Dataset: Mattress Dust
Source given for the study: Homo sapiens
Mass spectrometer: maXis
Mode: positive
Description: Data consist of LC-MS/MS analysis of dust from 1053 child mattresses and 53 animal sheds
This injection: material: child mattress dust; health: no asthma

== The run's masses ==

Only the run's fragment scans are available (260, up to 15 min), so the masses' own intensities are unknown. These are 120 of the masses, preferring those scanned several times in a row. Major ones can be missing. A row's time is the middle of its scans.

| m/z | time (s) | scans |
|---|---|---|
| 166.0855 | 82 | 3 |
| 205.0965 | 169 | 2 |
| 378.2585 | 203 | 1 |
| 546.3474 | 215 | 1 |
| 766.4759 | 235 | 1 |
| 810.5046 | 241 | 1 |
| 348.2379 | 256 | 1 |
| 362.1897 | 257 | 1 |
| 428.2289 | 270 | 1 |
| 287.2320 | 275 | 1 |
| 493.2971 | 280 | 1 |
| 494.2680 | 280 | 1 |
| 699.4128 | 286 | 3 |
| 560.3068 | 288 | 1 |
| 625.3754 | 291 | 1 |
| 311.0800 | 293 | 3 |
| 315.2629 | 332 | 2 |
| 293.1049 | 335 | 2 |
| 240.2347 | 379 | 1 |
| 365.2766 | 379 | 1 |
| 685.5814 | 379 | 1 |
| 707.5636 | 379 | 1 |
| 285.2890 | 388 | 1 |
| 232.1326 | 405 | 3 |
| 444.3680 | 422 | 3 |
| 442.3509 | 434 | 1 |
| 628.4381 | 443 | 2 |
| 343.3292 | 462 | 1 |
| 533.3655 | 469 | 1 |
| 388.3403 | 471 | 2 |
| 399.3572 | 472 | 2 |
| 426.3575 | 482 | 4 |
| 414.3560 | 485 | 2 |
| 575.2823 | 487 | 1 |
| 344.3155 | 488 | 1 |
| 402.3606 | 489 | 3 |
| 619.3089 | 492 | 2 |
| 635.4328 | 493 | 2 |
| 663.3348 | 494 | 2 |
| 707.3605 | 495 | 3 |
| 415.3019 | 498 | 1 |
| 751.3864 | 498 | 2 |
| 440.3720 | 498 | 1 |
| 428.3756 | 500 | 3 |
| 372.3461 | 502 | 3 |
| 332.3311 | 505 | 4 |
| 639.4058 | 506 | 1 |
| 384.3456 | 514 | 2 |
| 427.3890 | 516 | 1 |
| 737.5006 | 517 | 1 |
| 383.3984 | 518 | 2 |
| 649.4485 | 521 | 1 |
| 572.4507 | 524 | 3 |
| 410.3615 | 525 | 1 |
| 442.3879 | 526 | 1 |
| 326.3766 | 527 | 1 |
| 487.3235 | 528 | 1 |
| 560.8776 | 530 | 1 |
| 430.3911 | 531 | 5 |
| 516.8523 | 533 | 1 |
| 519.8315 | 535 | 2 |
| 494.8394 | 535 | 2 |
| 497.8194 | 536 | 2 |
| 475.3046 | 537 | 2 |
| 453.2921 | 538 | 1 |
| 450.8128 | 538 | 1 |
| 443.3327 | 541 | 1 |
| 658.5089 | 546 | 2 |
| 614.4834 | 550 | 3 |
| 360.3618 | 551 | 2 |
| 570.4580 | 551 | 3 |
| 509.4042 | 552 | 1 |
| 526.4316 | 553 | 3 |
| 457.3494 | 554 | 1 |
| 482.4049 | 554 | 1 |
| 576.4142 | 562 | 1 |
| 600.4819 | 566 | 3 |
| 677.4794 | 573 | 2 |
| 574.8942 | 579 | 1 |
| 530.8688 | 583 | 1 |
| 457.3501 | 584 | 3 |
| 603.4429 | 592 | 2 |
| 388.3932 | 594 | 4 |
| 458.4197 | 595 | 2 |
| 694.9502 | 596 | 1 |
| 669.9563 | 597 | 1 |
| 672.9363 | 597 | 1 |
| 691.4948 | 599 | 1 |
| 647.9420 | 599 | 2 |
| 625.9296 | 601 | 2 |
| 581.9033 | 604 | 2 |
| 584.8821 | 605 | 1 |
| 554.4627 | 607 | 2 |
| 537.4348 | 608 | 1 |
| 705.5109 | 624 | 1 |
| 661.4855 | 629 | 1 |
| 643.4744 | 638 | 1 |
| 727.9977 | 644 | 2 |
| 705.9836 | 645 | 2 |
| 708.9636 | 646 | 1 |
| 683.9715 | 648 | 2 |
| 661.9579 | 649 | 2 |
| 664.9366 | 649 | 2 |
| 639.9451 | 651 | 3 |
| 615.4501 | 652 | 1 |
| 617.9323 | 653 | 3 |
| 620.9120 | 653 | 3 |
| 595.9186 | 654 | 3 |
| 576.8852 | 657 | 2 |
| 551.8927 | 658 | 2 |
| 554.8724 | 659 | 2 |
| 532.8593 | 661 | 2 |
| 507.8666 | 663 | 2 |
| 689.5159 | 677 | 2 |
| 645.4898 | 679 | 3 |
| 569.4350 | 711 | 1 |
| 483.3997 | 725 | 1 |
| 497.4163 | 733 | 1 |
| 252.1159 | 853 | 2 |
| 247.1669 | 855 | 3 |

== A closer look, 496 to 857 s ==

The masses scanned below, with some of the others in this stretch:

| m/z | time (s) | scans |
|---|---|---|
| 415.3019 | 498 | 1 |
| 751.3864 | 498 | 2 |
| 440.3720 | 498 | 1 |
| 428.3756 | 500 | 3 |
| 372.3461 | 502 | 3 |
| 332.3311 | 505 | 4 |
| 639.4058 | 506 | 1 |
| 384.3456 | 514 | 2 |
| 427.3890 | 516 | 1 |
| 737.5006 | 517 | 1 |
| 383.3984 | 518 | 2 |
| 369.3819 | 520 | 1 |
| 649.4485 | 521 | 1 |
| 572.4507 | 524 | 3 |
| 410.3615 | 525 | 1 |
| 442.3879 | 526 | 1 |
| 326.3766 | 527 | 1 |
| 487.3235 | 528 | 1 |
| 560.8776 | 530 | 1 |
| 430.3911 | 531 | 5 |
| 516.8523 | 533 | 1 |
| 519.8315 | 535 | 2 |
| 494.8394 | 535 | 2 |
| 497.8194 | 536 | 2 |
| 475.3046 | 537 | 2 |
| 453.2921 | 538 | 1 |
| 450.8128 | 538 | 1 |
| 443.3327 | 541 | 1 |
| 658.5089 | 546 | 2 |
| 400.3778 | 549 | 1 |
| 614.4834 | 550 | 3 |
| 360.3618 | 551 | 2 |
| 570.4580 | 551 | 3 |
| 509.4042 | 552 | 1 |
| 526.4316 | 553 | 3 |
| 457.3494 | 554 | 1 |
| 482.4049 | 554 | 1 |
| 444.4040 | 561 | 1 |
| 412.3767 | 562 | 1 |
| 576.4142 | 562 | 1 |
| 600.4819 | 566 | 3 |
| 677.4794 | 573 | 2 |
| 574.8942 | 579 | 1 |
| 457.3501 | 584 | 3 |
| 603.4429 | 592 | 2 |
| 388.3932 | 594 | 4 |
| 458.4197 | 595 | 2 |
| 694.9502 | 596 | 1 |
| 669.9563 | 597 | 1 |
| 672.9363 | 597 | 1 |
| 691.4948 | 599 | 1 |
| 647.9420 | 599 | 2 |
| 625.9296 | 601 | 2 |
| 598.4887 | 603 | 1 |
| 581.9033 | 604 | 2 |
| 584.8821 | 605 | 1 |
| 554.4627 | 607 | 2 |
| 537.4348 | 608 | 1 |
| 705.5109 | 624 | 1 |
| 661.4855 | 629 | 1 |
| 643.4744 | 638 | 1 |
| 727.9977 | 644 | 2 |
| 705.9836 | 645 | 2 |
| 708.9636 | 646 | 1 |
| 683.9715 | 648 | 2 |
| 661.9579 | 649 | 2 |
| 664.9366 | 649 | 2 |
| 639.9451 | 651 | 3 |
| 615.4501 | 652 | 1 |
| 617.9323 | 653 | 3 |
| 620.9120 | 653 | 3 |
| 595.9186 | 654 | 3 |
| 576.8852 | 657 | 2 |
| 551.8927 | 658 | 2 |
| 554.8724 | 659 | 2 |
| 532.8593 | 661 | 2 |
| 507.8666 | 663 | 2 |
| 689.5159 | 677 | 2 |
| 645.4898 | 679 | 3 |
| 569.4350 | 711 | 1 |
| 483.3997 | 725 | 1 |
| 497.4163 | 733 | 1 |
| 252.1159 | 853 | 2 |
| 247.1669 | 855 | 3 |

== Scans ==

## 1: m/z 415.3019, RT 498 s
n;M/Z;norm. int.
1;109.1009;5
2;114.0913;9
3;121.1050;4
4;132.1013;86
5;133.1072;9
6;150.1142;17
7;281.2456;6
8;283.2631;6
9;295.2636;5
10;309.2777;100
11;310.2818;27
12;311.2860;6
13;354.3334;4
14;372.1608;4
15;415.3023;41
Not annotated.

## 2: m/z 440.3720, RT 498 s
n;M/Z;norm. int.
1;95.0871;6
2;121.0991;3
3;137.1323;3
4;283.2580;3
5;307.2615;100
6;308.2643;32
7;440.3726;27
Tentative composition C26H50NO4+.
Chance of each structure for C26H50NO4 [M]+:
- CCCCCC=CCC=CCCCCCCCC(=O)OCC[N+](C)(C)CCOCCO (in silico): 0.17
- none of these: 0.83
Peak assignments:
- 440.3726 precursor
- 307.2615 C20H35O2+
- 95.0871 C7H11+

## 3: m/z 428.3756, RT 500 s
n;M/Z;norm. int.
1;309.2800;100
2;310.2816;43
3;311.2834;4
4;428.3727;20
[M]+ of C25H50NO4; a weak lead is CCCCCCCCC=CCCCCCCCC(=O)OCC[N+](C)(CCO)CCO or something close to it.
Peak assignments:
- 428.3727 precursor
- 309.2800 C20H37O2+

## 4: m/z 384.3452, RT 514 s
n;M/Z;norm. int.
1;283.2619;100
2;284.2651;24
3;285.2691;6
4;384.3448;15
Tentative composition C23H46NO3+.
Peak assignments:
- 384.3448 precursor
- 283.2619 C18H35O2+

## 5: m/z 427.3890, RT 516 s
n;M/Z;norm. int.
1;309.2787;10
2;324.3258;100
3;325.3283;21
[M+H]+ of C25H50N2O3; a weak lead is carboxymethyl-dimethyl-[3-(octadecanoylamino)propyl]azanium, CCCCCCCCCCCCCCCCCC(=O)NCCC[N+](C)(C)CC(=O)[O-] or something close to it.
Peak assignments:
- 324.3258 C21H42NO+
- 309.2787 C20H37O2+

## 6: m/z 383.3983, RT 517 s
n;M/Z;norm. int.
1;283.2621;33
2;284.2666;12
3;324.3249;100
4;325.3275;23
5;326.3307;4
[M]+ of C24H51N2O; a weak lead is trimethyl-[3-(octadecanoylamino)propyl]azanium, CCCCCCCCCCCCCCCCCC(=O)NCCC[N+](C)(C)C or something close to it.
Chance of each structure for C24H51N2O [M]+:
- trimethyl-[3-(octadecanoylamino)propyl]azanium, CCCCCCCCCCCCCCCCCC(=O)NCCC[N+](C)(C)C: 0.42
- trimethyl-[2-[methyl(octadecanoyl)amino]ethyl]azanium, CCCCCCCCCCCCCCCCCC(=O)N(C)CC[N+](C)(C)C: 0.04
- none of these: 0.54
Peak assignments:
- 324.3249 C21H42NO+ (loss of C3H9N)

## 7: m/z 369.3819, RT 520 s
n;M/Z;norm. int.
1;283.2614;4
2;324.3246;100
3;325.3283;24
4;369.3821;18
Likely Stearamidopropyl dimethylamine, CCCCCCCCCCCCCCCCCC(=O)NCCCN(C)C or a close isomer (C23H48N2O, [M+H]+). Likely class: Fatty Acyls.
Peak assignments:
- 369.3821 precursor
- 324.3246 C21H42NO+ (loss of C2H7N)

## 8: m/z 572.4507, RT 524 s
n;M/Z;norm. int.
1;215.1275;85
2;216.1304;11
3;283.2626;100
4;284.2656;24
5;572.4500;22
Tentative composition C32H62NO7+.
Chance of each structure for C32H62NO7 [M]+:
- CCCCCCCCCCCCCCCC(=O)OCC[N+](C)(CCO)CCOC(=O)CCCCCCCC(=O)O (in silico): 0.14
- none of these: 0.86
Peak assignments:
- 572.4500 precursor
- 283.2626 C18H35O2+
- 215.1275 C11H19O4+

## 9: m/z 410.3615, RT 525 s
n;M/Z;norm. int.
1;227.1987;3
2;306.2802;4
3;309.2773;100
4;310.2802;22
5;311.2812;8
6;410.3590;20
Tentative composition C25H48NO3+. This ion alone may not settle the call.
Peak assignments:
- 410.3590 precursor
- 309.2773 C20H37O2+

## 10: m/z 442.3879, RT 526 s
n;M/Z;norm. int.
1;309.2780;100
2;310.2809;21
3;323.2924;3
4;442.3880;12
Tentative composition C26H52NO4+. A better scan would help confirm this.
Peak assignments:
- 442.3880 precursor
- 309.2780 C20H37O2+

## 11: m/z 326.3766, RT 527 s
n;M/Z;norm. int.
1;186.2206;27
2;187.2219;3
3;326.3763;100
Didecyl-dimethylammonium, CCCCCCCCCC[N+](C)(C)CCCCCCCCCC or a close isomer (C22H48N, [M]+).
Peak assignments:
- 326.3763 precursor
- 186.2206 C12H28N+

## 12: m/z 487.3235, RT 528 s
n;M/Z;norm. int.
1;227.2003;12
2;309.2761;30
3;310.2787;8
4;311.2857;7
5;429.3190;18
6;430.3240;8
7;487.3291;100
Likely 3,6,9,12,15,18-Hexaoxatriacontanoic acid, CCCCCCCCCCCCOCCOCCOCCOCCOCCOCC(=O)O or a close isomer (C24H48O8, [M+Na]+). A better scan would help confirm this.
Peak assignments:
- 487.3291 precursor
- 227.2003 C14H27O2+

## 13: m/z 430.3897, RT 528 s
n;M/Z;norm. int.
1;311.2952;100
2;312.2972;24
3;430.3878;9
[M]+ of C25H52NO4; a weak lead is bis(2-hydroxyethyl)-methyl-(2-octadecanoyloxyethyl)azanium, CCCCCCCCCCCCCCCCCC(=O)OCC[N+](C)(CCO)CCO or something close to it.
Peak assignments:
- 430.3878 precursor
- 311.2952 C20H39O2+

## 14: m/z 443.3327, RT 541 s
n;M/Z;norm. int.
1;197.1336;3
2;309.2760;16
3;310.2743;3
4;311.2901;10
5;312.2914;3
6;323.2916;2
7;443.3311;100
Ion formula C23H48NaO6+; adduct and structure open. This ion alone may not settle the call.

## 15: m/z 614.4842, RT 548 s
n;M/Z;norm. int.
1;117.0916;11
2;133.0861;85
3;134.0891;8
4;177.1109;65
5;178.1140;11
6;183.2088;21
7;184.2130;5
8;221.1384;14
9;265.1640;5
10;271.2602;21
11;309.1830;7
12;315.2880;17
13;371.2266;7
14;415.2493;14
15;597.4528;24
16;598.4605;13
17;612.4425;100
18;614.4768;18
Ion C31H68NO10+, likely [M+NH4]+ of C31H64O10; structure open. A better scan would help confirm this.
Chance of each structure for C31H64O10 [M+NH4]+:
- CCCCCCCCCCCCCOCCOCCOCCOCCOCCOCCOCCOCCOCCO: 0.31
- CC(C)CCCCCCCCCCOCCOCCOCCOCCOCCOCCOCCOCCOCCO: 0.15
- CCCCCCCCCCC(C)COCCOCCOCCOCCOCCOCCOCCOCCOCCO: 0.04
- none of these: 0.50
Peak assignments:
- 614.4768 precursor
- 597.4528 C31H65O10+ (loss of NH3)
- 415.2493 C18H39O10+
- 371.2266 C16H35O9+
- 315.2880 C19H39O3+
- 271.2602 C17H35O2+
- 265.1640 C12H25O6+
- 221.1384 C10H21O5+
- 183.2088 C13H27+
- 133.0861 C6H13O3+
- 117.0916 C6H13O2+

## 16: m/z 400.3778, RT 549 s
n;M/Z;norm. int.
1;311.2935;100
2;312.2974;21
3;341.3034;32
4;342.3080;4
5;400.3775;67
Ion C24H50NO3+, likely [M]+ of C24H50NO3; structure open.
Peak assignments:
- 400.3775 precursor
- 341.3034 C21H41O3+ (loss of C3H9N)
- 311.2935 C20H39O2+ (loss of C4H11NO)

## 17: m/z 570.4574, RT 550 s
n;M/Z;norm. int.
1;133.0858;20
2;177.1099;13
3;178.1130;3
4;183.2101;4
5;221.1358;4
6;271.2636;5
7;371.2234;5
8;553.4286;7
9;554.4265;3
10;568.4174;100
Ion C29H64NO9+, likely [M+NH4]+ of C29H60O9; structure open. Some main peaks are unassigned, so the spectrum may be mixed.

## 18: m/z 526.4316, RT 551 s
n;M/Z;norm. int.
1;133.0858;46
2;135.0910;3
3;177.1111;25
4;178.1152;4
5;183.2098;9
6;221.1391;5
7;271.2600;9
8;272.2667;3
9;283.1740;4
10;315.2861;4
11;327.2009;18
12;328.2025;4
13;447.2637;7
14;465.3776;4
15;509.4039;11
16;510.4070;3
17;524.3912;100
Ion C27H60NO8+, likely [M+NH4]+ of C27H56O8; structure open.

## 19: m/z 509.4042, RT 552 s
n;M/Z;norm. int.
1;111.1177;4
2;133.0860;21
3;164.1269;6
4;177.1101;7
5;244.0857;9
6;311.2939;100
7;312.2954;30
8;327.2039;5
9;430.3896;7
Appears at about the same time as scan 18, and the two masses fit one molecule, C27H56O8, as [M+NH4]+ there and [M+H]+ here. So this ion is probably C27H57O8+.

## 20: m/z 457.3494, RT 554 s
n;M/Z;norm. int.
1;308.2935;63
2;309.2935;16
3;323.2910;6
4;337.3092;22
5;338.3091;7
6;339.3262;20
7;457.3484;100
No annotation.

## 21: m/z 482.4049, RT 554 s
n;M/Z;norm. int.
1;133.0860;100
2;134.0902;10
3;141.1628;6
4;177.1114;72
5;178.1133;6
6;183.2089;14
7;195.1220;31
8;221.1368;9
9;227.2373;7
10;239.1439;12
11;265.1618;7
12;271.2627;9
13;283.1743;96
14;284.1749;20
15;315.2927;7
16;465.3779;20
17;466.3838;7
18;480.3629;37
Ion C25H56NO7+, likely [M+NH4]+ of C25H52O7; structure open.
Chance of each structure for C25H52O7 [M+NH4]+:
- CCCCCCCCCCCCCOCCOCCOCCOCCOCCOCCO: 0.24
- CCCCCCCCCCCC(C)OCCOCCOCCOCCOCCOCCO (in silico): 0.08
- none of these: 0.68
Peak assignments:
- 465.3779 C25H53O7+ (loss of NH3)
- 283.1743 C12H27O7+
- 265.1618 C12H25O6+
- 227.2373 C15H31O+
- 195.1220 C8H19O5+
- 183.2089 C13H27+
- 141.1628 C10H21+

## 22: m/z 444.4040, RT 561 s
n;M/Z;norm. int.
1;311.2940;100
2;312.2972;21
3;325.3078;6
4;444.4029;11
Tentative composition C26H54NO4+.
Chance of each structure for C26H54NO4 [M]+:
- CCCCCCCCCCCCCCCCCC(=O)OCC[N+](C)(C)CCOCCO (in silico): 0.11
- none of these: 0.89
Peak assignments:
- 444.4029 precursor
- 325.3078 C21H41O2+
- 311.2940 C20H39O2+

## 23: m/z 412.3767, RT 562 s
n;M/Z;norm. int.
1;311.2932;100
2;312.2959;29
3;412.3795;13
Tentative composition C25H50NO3+.
Chance of each structure for C25H50NO3 [M]+:
- 2-(4-methylmorpholin-4-ium-4-yl)ethyl octadecanoate, CCCCCCCCCCCCCCCCCC(=O)OCC[N+]1(C)CCOCC1: 0.24
- none of these: 0.76
Peak assignments:
- 412.3795 precursor
- 311.2932 C20H39O2+

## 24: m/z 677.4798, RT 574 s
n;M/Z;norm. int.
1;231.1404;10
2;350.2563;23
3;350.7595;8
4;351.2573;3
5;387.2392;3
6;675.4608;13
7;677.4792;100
Ion C34H70NaO11+, likely [M+Na]+ of C34H70O11; structure open. This ion alone may not settle the call.
Peak assignments:
- 677.4792 precursor
- 387.2392 C18H36NaO7+
- 231.1404 C15H19O2+

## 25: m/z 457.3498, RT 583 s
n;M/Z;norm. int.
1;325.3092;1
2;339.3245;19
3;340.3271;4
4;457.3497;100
Tentative composition C24H50NaO6+. This ion alone may not settle the call.
Peak assignments:
- 457.3497 precursor
- 339.3245 C22H43O2+

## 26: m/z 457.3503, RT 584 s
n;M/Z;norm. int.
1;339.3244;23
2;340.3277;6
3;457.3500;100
Tentative composition C24H50NaO6+. This ion alone may not settle the call.
Peak assignments:
- 457.3500 precursor
- 339.3244 C22H43O2+

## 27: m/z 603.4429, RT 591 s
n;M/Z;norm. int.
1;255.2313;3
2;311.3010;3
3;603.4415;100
Ion C31H64NaO9+, likely [M+Na]+ of C31H64O9; structure open. A better scan would help confirm this.
Chance of each structure for C31H64O9 [M+Na]+:
- CCCCCCCCCCCCCOCCOCCOCCOCCOCCOCCOCCOCCOCC: 0.12
- CCCCCCCCCCCCCCCOCCOCCOCCOCCOCCOCCOCCOCCO: 0.04
- CCCCCCCCCCCCOCC(C)OCC(C)OCC(C)OCCOCCOCCOCCOCCO: 0.03
- none of these: 0.81
Peak assignments:
- 603.4415 precursor
- 255.2313 C16H31O2+

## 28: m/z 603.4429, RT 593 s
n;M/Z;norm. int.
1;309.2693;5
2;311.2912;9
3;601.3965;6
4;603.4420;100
Tentative composition C31H64NaO9+. A better scan would help confirm this.

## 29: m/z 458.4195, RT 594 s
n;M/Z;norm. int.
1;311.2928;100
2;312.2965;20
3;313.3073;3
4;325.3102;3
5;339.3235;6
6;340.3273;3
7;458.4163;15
Formula candidates: C27H56NO4+, score 0.63. If C27H56NO4+: peaks explained: 339.3235 C22H43O2+, 311.2928 C20H39O2+.

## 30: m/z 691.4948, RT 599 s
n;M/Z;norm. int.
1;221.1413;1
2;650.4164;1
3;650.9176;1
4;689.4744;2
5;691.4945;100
Tentative composition C35H72NaO11+. A better scan would help confirm this.

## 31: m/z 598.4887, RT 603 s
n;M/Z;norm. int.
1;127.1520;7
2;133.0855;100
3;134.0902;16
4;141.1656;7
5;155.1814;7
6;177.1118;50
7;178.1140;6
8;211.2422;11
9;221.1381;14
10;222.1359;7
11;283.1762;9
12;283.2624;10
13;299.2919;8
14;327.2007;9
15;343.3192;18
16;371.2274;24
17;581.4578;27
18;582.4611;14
[M+NH4]+ of C31H64O9; a weak lead is CCCCCCCCCCCCCCCOCCOCCOCCOCCOCCOCCOCCOCCO or something close to it.
Chance of each structure for C31H64O9 [M+NH4]+:
- CCCCCCCCCCCCCCCOCCOCCOCCOCCOCCOCCOCCOCCO: 0.41
- none of these: 0.59
Peak assignments:
- 582.4611 C30H64NO9+ (loss of CH4)
- 581.4578 C31H65O9+ (loss of NH3)
- 371.2274 C16H35O9+
- 327.2007 C14H31O8+
- 299.2919 C19H39O2+
- 283.2624 C18H35O2+
- 283.1762 C12H27O7+
- 222.1359 C9H20NO5+
- 211.2422 C15H31+

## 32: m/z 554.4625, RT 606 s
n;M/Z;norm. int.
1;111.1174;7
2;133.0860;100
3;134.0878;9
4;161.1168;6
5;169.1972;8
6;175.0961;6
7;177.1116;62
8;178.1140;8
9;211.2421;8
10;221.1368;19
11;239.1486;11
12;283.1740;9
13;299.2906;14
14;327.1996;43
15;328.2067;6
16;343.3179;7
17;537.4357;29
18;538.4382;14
[M+NH4]+ of C29H60O8; a weak lead is CCCCCCCCCCCCCCCOCCOCCOCCOCCOCCOCCOCCO or something close to it.
Peak assignments:
- 537.4357 C29H61O8+ (loss of NH3)
- 327.1996 C14H31O8+
- 283.1740 C12H27O7+
- 239.1486 C10H23O6+
- 211.2421 C15H31+
- 175.0961 C8H15O4+
- 161.1168 C8H17O3+
- 111.1174 C8H15+

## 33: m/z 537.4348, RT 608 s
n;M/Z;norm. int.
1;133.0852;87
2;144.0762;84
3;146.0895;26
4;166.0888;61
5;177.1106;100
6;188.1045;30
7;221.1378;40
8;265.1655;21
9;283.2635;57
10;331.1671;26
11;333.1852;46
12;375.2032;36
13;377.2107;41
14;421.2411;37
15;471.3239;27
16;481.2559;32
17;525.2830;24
Comes out with scan 32, and together they fit one molecule, C29H60O8, as [M+NH4]+ there and [M+H]+ here. That would make the ion C29H61O8+.
Chance of each structure for C29H60O8 [M+H]+:
- CCCCCCCCCCCCCCCOCCOCCOCCOCCOCCOCCOCCO: 0.44
- CCCCCCCCCCCCCOCC(C)OCC(C)OCCOCCOCCOCCOCCO: 0.04
- none of these: 0.52
Peak assignments:
- 283.2635 C18H35O2+
- 265.1655 C12H25O6+

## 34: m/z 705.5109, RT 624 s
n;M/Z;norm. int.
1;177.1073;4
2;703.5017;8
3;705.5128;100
Ion formula C36H74NaO11+; adduct and structure open. This ion alone may not settle the call.

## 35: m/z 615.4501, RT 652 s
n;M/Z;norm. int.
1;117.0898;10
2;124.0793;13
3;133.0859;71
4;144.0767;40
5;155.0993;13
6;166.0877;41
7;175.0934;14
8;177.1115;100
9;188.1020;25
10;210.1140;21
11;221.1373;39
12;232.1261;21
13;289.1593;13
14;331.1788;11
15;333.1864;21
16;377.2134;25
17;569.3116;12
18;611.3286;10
Ion C32H64NaO9+, likely [M+Na]+ of C32H64O9; structure open. This ion alone may not settle the call.
Peak assignments:
- 331.1788 C16H27O7+
- 117.0898 C6H13O2+

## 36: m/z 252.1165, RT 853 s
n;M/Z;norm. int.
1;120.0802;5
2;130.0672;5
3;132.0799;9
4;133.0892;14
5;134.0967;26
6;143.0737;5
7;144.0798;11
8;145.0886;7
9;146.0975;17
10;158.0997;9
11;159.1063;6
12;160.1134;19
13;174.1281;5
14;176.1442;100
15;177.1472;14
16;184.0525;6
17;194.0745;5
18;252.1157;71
Formula candidates: C12H18N3OS+, score 0.41.

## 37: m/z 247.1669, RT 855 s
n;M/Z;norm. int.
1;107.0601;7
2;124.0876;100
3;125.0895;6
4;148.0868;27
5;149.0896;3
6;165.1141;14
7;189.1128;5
Tentative composition C12H19N6+.
Peak assignments:
- 189.1128 C10H13N4+ (loss of C2H6N2)
- 165.1141 C8H13N4+ (loss of C4H6N2)
- 148.0868 C8H10N3+ (loss of C4H9N3)
- 124.0876 C6H10N3+
- 107.0601 C6H7N2+

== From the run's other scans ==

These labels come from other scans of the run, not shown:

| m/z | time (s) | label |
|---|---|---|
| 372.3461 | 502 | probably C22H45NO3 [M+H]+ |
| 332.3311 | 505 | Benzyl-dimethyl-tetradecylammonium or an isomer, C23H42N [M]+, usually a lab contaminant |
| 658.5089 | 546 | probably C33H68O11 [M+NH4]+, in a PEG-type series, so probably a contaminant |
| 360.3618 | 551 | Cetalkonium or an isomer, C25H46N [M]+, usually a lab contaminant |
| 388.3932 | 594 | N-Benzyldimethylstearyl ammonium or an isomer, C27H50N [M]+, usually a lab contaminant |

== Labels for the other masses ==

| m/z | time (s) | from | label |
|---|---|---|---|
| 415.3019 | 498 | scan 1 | unassigned |
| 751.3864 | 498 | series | probably an ethoxylated polymer, one of a series with steps of C2H4O |
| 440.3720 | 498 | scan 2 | tentatively C26H50NO4+ |
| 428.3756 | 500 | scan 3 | tentatively CCCCCCCCC=CCCCCCCCC(=O)OCC[N+](C)(CCO)CCO or an isomer, C25H50NO4 [M]+, usually a lab contaminant |
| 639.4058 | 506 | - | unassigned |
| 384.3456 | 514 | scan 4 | tentatively C23H46NO3+ |
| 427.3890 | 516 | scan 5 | tentatively carboxymethyl-dimethyl-[3-(octadecanoylamino)propyl]azanium or an isomer, C25H50N2O3 [M+H]+, usually a lab contaminant |
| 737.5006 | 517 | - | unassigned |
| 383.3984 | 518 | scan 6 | tentatively trimethyl-[3-(octadecanoylamino)propyl]azanium or an isomer, C24H51N2O [M]+ |
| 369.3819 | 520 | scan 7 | likely Stearamidopropyl dimethylamine or an isomer, C23H48N2O [M+H]+, usually a lab contaminant |
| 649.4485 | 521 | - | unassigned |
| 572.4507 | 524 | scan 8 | tentatively C32H62NO7+ |
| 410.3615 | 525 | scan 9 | tentatively C25H48NO3+ |
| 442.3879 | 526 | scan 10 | tentatively C26H52NO4+ |
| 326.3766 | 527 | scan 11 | Didecyl-dimethylammonium or an isomer, C22H48N [M]+, usually a lab contaminant |
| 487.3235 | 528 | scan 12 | likely 3,6,9,12,15,18-Hexaoxatriacontanoic acid or an isomer, C24H48O8 [M+Na]+, usually a lab contaminant |
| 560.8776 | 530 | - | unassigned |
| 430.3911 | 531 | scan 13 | tentatively bis(2-hydroxyethyl)-methyl-(2-octadecanoyloxyethyl)azanium or an isomer, C25H52NO4 [M]+, usually a lab contaminant |
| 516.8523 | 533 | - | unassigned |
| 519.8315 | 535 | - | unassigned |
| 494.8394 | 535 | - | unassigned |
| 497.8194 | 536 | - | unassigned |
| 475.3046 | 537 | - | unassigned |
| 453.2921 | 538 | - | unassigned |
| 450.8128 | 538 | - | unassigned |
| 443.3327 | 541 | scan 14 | probably C23H48NaO6+ |
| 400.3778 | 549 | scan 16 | probably C24H50NO3 [M]+ |
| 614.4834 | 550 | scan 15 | probably C31H64O10 [M+NH4]+, in a PEG-type series, so probably a contaminant |
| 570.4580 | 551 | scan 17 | probably C29H60O9 [M+NH4]+ (the spectrum may be mixed), in a PEG-type series, so probably a contaminant |
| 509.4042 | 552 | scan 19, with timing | probably [M+H]+ of the molecule that gives 526.4316 (C27H56O8), in a PEG-type series, so probably a contaminant |
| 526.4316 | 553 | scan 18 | probably C27H56O8 [M+NH4]+, in a PEG-type series, so probably a contaminant |
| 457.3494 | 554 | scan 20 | unassigned |
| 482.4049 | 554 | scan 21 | probably C25H52O7 [M+NH4]+, in a PEG-type series, so probably a contaminant |
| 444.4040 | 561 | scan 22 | tentatively C26H54NO4+ |
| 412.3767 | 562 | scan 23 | tentatively C25H50NO3+ |
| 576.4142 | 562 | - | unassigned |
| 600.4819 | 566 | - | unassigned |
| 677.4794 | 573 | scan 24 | probably C34H70O11 [M+Na]+ |
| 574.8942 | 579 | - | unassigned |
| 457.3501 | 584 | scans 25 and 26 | tentatively C24H50NaO6+ |
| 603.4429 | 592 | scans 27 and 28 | probably C31H64O9 [M+Na]+ |
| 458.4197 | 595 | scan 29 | unassigned |
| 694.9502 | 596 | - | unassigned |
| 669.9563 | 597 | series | probably an ethoxylated polymer, one of a series with steps of C2H4O |
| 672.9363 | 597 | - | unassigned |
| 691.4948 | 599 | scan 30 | tentatively C35H72NaO11+ |
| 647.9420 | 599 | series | probably an ethoxylated polymer, one of a series with steps of C2H4O |
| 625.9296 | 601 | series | probably an ethoxylated polymer, one of a series with steps of C2H4O |
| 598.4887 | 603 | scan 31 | tentatively CCCCCCCCCCCCCCCOCCOCCOCCOCCOCCOCCOCCOCCO or an isomer, C31H64O9 [M+NH4]+, usually a lab contaminant |
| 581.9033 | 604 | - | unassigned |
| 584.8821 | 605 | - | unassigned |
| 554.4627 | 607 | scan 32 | tentatively CCCCCCCCCCCCCCCOCCOCCOCCOCCOCCOCCOCCO or an isomer, C29H60O8 [M+NH4]+, usually a lab contaminant |
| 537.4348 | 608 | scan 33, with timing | probably [M+H]+ of the molecule that gives 554.4627 (tentatively CCCCCCCCCCCCCCCOCCOCCOCCOCCOCCOCCOCCO or an isomer), usually a lab contaminant |
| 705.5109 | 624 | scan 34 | probably C36H74NaO11+ |
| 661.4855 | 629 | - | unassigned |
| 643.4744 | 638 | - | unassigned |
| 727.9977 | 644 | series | probably an ethoxylated polymer, one of a series with steps of C2H4O |
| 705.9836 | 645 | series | probably an ethoxylated polymer, one of a series with steps of C2H4O |
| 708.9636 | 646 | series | probably an ethoxylated polymer, one of a series with steps of C2H4O |
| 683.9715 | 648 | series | probably an ethoxylated polymer, one of a series with steps of C2H4O |
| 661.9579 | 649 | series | probably an ethoxylated polymer, one of a series with steps of C2H4O |
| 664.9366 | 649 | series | probably an ethoxylated polymer, one of a series with steps of C2H4O |
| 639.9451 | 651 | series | probably an ethoxylated polymer, one of a series with steps of C2H4O |
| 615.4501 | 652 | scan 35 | probably C32H64O9 [M+Na]+ |
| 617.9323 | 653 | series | probably an ethoxylated polymer, one of a series with steps of C2H4O |
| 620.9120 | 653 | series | probably an ethoxylated polymer, one of a series with steps of C2H4O |
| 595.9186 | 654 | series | probably an ethoxylated polymer, one of a series with steps of C2H4O |
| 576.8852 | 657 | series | probably an ethoxylated polymer, one of a series with steps of C2H4O |
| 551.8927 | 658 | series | probably an ethoxylated polymer, one of a series with steps of C2H4O |
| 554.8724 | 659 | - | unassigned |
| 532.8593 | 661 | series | probably an ethoxylated polymer, one of a series with steps of C2H4O |
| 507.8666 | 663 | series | probably an ethoxylated polymer, one of a series with steps of C2H4O |
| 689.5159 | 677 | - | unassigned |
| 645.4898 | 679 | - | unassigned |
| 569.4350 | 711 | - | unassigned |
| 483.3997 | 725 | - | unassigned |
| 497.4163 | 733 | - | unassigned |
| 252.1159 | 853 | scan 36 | unassigned |
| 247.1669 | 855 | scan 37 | tentatively C12H19N6+ |

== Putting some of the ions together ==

- At 553 s, 2 masses probably come from one molecule, C27H56O8, in a PEG-type series, so probably a contaminant: 526.4316 [M+NH4]+ and 509.4042 [M+H]+.
- At 607 s, 2 masses probably come from one molecule, tentatively CCCCCCCCCCCCCCCOCCOCCOCCOCCOCCOCCOCCO or an isomer (C29H60O8), usually a lab contaminant: 554.4627 [M+NH4]+ and 537.4348 [M+H]+.